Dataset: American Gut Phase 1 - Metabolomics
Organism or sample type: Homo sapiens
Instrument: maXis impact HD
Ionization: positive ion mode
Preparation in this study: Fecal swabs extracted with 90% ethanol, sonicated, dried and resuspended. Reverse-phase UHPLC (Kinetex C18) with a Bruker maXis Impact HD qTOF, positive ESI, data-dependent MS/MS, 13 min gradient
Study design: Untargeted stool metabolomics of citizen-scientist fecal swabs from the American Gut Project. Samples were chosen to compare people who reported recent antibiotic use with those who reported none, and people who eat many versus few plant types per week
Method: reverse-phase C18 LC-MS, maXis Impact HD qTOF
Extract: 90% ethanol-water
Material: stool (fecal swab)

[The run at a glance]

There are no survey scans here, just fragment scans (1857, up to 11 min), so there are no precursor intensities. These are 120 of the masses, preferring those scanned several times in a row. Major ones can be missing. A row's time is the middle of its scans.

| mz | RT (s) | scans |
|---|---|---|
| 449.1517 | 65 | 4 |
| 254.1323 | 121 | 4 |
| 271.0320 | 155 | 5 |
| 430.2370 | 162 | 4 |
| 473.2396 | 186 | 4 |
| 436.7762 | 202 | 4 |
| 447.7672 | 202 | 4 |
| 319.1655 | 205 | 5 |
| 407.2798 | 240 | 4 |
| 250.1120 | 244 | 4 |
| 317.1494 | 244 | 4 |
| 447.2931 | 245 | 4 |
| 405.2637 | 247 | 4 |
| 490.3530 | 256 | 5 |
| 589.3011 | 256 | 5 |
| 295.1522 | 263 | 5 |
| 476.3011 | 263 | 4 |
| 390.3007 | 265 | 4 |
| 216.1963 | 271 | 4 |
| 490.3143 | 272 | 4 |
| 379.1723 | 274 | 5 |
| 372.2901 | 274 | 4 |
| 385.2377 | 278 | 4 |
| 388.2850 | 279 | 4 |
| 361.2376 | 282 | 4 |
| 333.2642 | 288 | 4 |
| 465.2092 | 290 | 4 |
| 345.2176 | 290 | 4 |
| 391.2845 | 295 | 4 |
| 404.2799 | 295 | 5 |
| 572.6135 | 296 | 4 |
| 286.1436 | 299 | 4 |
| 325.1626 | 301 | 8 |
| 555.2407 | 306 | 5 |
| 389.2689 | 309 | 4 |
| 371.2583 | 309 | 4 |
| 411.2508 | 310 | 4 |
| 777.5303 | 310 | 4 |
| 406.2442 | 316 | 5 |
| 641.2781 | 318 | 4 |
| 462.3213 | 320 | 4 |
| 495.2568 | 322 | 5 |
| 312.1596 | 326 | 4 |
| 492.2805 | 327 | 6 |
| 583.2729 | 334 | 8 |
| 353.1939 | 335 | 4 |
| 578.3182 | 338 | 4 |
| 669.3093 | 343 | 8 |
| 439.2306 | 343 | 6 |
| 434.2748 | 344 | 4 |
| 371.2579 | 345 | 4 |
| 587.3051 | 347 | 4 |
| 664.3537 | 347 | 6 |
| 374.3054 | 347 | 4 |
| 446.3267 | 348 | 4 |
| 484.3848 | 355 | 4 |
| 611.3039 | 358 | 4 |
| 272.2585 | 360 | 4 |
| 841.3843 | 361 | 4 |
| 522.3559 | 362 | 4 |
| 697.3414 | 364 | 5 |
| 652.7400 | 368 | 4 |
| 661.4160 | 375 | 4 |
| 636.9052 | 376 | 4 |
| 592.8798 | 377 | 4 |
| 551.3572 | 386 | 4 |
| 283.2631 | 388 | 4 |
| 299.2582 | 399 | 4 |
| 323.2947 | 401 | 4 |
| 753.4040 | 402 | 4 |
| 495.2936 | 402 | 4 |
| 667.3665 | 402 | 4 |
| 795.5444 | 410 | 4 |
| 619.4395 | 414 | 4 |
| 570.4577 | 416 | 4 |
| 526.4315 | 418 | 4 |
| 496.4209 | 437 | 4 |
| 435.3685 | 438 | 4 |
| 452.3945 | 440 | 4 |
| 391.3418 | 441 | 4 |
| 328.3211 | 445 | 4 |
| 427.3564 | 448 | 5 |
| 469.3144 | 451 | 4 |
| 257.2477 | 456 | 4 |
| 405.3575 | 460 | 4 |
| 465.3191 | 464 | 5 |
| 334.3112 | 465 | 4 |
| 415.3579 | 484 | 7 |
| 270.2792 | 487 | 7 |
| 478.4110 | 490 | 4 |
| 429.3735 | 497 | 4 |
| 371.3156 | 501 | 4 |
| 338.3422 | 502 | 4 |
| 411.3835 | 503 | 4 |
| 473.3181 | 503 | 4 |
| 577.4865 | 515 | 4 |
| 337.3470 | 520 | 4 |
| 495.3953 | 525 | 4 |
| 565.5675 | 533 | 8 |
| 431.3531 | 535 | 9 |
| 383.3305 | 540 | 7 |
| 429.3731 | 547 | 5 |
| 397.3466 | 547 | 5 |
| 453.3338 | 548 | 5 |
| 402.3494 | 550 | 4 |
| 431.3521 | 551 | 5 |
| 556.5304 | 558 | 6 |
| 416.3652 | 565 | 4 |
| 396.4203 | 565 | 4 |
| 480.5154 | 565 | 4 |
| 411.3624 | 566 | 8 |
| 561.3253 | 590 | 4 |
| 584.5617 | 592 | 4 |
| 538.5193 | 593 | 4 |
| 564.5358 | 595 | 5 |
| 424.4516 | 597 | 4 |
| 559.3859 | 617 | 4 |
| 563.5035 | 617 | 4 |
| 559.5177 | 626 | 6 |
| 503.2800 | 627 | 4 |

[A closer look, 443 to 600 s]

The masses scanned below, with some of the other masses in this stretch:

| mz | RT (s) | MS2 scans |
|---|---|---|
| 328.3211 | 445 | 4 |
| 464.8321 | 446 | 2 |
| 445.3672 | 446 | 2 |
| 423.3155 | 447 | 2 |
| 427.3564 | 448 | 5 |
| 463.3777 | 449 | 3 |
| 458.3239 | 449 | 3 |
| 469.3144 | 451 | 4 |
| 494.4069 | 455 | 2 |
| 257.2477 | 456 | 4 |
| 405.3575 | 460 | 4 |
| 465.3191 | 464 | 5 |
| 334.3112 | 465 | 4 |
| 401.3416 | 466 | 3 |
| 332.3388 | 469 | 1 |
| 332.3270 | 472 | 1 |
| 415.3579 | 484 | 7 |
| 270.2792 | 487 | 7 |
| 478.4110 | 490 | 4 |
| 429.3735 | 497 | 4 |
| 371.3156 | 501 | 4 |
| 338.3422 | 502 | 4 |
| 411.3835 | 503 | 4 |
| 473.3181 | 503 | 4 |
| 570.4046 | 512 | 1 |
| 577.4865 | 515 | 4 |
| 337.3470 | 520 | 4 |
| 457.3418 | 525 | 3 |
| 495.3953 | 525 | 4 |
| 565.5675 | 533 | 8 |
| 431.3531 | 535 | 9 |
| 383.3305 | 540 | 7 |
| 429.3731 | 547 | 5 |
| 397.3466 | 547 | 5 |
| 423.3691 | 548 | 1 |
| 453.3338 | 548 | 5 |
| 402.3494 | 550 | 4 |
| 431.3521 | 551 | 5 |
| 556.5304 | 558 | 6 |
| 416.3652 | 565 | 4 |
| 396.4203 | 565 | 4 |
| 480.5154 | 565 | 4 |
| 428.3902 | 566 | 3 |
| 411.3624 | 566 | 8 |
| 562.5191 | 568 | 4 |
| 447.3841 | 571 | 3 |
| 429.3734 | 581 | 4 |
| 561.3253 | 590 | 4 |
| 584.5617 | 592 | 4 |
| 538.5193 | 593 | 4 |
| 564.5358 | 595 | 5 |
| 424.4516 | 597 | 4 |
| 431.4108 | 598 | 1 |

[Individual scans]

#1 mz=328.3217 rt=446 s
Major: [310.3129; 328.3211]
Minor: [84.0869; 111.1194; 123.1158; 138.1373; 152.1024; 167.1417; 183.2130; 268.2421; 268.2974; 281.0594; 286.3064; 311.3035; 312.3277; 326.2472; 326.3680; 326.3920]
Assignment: Best ion formula, uncertain: C20H42NO2+.

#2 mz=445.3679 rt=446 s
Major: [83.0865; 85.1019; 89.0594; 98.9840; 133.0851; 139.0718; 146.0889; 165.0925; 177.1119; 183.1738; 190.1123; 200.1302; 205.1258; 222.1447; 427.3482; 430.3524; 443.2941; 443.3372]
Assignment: Best ion formula, uncertain: C29H49O3+.

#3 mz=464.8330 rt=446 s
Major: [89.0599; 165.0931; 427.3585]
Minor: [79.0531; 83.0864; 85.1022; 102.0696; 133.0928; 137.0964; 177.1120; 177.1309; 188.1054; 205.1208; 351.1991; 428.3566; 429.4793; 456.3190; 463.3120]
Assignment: Fragments with one fitting formula: 137.0964 C9H13O+, 89.0599 C4H9O2+.

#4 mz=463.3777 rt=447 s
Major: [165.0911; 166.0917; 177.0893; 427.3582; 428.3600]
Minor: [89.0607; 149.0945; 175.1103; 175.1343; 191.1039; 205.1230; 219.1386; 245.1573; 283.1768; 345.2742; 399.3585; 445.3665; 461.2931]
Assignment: Ion formula C29H51O4+; adduct and structure open. This scan alone may not settle the call. Estimated probability 0.93.
Annotated peaks:
- 445.3665 = C29H49O3+ (H2O lost)
- 427.3582 = C29H47O2+ (2 H2O lost)
- 219.1386 = C14H19O2+
- 205.1230 = C13H17O2+
- 165.0911 = C10H13O2+

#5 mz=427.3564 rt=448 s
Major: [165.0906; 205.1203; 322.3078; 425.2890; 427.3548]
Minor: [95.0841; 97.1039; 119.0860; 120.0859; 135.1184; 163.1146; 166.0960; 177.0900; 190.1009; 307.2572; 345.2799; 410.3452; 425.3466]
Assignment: Likely formula C29H46O2 ([M+H]+, ion C29H47O2+).

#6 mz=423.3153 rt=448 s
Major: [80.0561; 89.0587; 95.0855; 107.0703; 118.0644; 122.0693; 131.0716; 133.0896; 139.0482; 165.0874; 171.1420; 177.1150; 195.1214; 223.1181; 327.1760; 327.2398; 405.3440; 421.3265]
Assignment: Fragments with one fitting formula: 118.0644 C8H8N+, 107.0703 C4H11O3+, 95.0855 C7H11+, 89.0587 C4H9O2+.

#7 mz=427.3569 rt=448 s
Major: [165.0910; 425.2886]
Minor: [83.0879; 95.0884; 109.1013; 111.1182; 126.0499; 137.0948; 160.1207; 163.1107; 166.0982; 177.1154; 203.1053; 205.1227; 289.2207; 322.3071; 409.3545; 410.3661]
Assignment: Tentative formulas, best first: C29H47O2+, score 0.66. Under C29H47O2+: fragment formulas: 205.1227 C13H17O2+, 203.1053 C13H15O2+, 165.0910 C10H13O2+, 163.1107 C11H15O+, 137.0948 C9H13O+, 109.1013 C8H13+.

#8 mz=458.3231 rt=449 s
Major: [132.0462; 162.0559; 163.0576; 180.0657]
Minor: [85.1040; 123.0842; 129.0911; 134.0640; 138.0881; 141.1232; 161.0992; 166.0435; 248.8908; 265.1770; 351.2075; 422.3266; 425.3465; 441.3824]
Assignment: Fragments with one fitting formula: 129.0911 C7H13O2+.

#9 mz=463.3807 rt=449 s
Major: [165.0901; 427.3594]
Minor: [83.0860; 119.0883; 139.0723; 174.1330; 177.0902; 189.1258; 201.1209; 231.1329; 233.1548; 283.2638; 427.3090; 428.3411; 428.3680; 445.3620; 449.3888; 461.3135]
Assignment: Best ion formula, uncertain: C29H51O4+. This scan alone may not settle the call.

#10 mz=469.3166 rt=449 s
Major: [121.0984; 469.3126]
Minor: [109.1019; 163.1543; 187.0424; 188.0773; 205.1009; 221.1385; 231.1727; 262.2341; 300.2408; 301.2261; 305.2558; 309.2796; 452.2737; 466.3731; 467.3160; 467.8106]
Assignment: Best ion formula, uncertain: C26H45O7+.

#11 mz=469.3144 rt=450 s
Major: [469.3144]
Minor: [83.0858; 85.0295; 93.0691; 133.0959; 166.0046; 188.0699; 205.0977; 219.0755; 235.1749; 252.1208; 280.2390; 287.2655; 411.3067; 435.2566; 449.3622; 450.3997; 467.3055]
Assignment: Ion formula C24H46NaO7+; adduct and structure open. Another ion of the same compound would help confirm this.

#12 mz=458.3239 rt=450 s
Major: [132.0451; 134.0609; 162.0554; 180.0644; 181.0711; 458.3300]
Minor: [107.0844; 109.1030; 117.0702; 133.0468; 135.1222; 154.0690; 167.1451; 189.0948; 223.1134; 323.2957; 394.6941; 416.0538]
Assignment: Fragments with one fitting formula: 117.0702 C9H9+.

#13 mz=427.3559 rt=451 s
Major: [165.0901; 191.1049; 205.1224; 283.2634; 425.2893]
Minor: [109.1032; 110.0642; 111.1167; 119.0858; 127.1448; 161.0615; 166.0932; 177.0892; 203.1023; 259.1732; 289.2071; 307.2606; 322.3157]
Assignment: Fragments with one fitting formula: 119.0858 C9H11+, 111.1167 C8H15+.

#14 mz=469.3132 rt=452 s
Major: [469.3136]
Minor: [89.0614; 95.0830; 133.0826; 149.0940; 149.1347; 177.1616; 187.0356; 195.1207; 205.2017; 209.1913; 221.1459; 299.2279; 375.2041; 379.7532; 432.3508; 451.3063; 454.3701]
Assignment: Ion formula C24H46NaO7+; adduct and structure open. Another ion of the same compound would help confirm this.

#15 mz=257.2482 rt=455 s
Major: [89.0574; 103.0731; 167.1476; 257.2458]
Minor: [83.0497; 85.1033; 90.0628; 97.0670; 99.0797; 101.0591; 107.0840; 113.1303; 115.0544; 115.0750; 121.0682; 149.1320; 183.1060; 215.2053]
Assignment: Likely formula C16H32O2 ([M+H]+, ion C16H33O2+).

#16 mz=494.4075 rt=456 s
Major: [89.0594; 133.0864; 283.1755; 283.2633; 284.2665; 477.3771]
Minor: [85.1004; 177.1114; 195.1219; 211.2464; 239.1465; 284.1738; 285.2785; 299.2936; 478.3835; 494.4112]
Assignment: Ion formula C26H56NO7+; adduct and structure open.

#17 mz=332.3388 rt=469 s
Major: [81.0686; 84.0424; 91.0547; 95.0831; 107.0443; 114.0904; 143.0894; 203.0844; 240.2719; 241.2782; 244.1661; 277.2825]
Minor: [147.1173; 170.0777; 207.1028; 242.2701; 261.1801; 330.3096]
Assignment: Fragments with one fitting formula: 91.0547 C7H7+.

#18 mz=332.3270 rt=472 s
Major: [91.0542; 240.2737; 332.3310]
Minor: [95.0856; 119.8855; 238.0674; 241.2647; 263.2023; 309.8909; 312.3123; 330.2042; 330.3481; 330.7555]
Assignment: Precursor loses C3H9NO2 to 241.2647. Fragments with one fitting formula: 95.0856 C7H11+, 91.0542 C7H7+.

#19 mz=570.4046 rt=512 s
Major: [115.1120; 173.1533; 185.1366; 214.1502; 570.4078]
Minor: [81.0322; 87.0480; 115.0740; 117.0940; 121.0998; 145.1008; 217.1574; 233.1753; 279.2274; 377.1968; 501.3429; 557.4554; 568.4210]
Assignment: Fragments with one fitting formula: 145.1008 C11H13+, 115.1120 C7H15O+.

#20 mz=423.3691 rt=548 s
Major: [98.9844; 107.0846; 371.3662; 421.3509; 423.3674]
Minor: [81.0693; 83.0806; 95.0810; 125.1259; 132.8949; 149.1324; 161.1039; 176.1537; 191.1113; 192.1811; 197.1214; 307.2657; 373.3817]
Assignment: Fragments with one fitting formula: 149.1324 C11H17+, 107.0846 C8H11+, 81.0693 C6H9+.

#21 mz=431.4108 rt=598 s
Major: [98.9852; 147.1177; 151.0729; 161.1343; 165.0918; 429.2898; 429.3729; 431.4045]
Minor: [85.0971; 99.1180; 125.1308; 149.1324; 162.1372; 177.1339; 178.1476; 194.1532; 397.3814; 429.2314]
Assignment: Fragments with one fitting formula: 149.1324 C11H17+.

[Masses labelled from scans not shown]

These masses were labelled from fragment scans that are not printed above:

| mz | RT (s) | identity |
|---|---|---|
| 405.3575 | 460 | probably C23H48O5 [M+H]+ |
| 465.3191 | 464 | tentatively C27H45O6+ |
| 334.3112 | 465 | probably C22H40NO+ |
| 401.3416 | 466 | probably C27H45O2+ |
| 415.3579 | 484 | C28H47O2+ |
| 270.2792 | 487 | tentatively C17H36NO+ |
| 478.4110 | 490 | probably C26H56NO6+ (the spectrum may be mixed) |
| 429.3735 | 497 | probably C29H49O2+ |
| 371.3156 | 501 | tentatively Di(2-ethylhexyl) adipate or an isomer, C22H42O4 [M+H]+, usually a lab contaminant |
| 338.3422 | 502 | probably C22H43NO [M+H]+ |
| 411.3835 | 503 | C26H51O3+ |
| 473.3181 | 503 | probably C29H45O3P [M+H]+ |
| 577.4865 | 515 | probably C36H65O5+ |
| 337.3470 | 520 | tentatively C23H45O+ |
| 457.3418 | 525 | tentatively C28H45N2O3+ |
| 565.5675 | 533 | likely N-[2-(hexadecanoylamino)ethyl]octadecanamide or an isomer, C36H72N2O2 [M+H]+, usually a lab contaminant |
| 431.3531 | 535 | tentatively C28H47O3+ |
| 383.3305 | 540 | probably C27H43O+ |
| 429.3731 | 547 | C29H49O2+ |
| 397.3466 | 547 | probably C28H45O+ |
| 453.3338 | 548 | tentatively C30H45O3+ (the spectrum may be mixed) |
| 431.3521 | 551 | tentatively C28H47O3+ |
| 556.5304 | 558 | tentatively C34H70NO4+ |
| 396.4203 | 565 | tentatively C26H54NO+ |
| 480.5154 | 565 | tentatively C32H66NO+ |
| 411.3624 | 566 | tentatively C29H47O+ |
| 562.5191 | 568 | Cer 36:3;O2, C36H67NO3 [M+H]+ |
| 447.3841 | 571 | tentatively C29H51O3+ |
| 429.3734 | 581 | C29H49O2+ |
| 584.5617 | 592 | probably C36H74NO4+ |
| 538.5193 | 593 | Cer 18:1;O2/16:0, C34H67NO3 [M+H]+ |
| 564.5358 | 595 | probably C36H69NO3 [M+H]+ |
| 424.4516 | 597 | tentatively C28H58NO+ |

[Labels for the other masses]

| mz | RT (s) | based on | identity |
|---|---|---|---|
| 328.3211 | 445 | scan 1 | tentatively C20H42NO2+ |
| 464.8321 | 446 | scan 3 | unknown |
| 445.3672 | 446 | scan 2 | tentatively C29H49O3+ |
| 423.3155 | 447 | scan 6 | unknown |
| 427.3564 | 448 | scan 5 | probably C29H46O2 [M+H]+ |
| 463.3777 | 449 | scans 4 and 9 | probably C29H51O4+ |
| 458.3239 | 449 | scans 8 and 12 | unknown |
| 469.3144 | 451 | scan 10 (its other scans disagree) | tentatively C26H45O7+ |
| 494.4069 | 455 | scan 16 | probably C26H56NO7+ |
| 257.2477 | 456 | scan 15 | probably C16H32O2 [M+H]+ |
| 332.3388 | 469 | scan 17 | unknown |
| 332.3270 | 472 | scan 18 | unknown |
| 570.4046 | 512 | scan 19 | unknown |
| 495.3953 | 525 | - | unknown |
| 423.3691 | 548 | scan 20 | unknown |
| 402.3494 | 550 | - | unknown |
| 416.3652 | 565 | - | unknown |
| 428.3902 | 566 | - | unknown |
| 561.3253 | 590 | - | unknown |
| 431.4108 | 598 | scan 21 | unknown |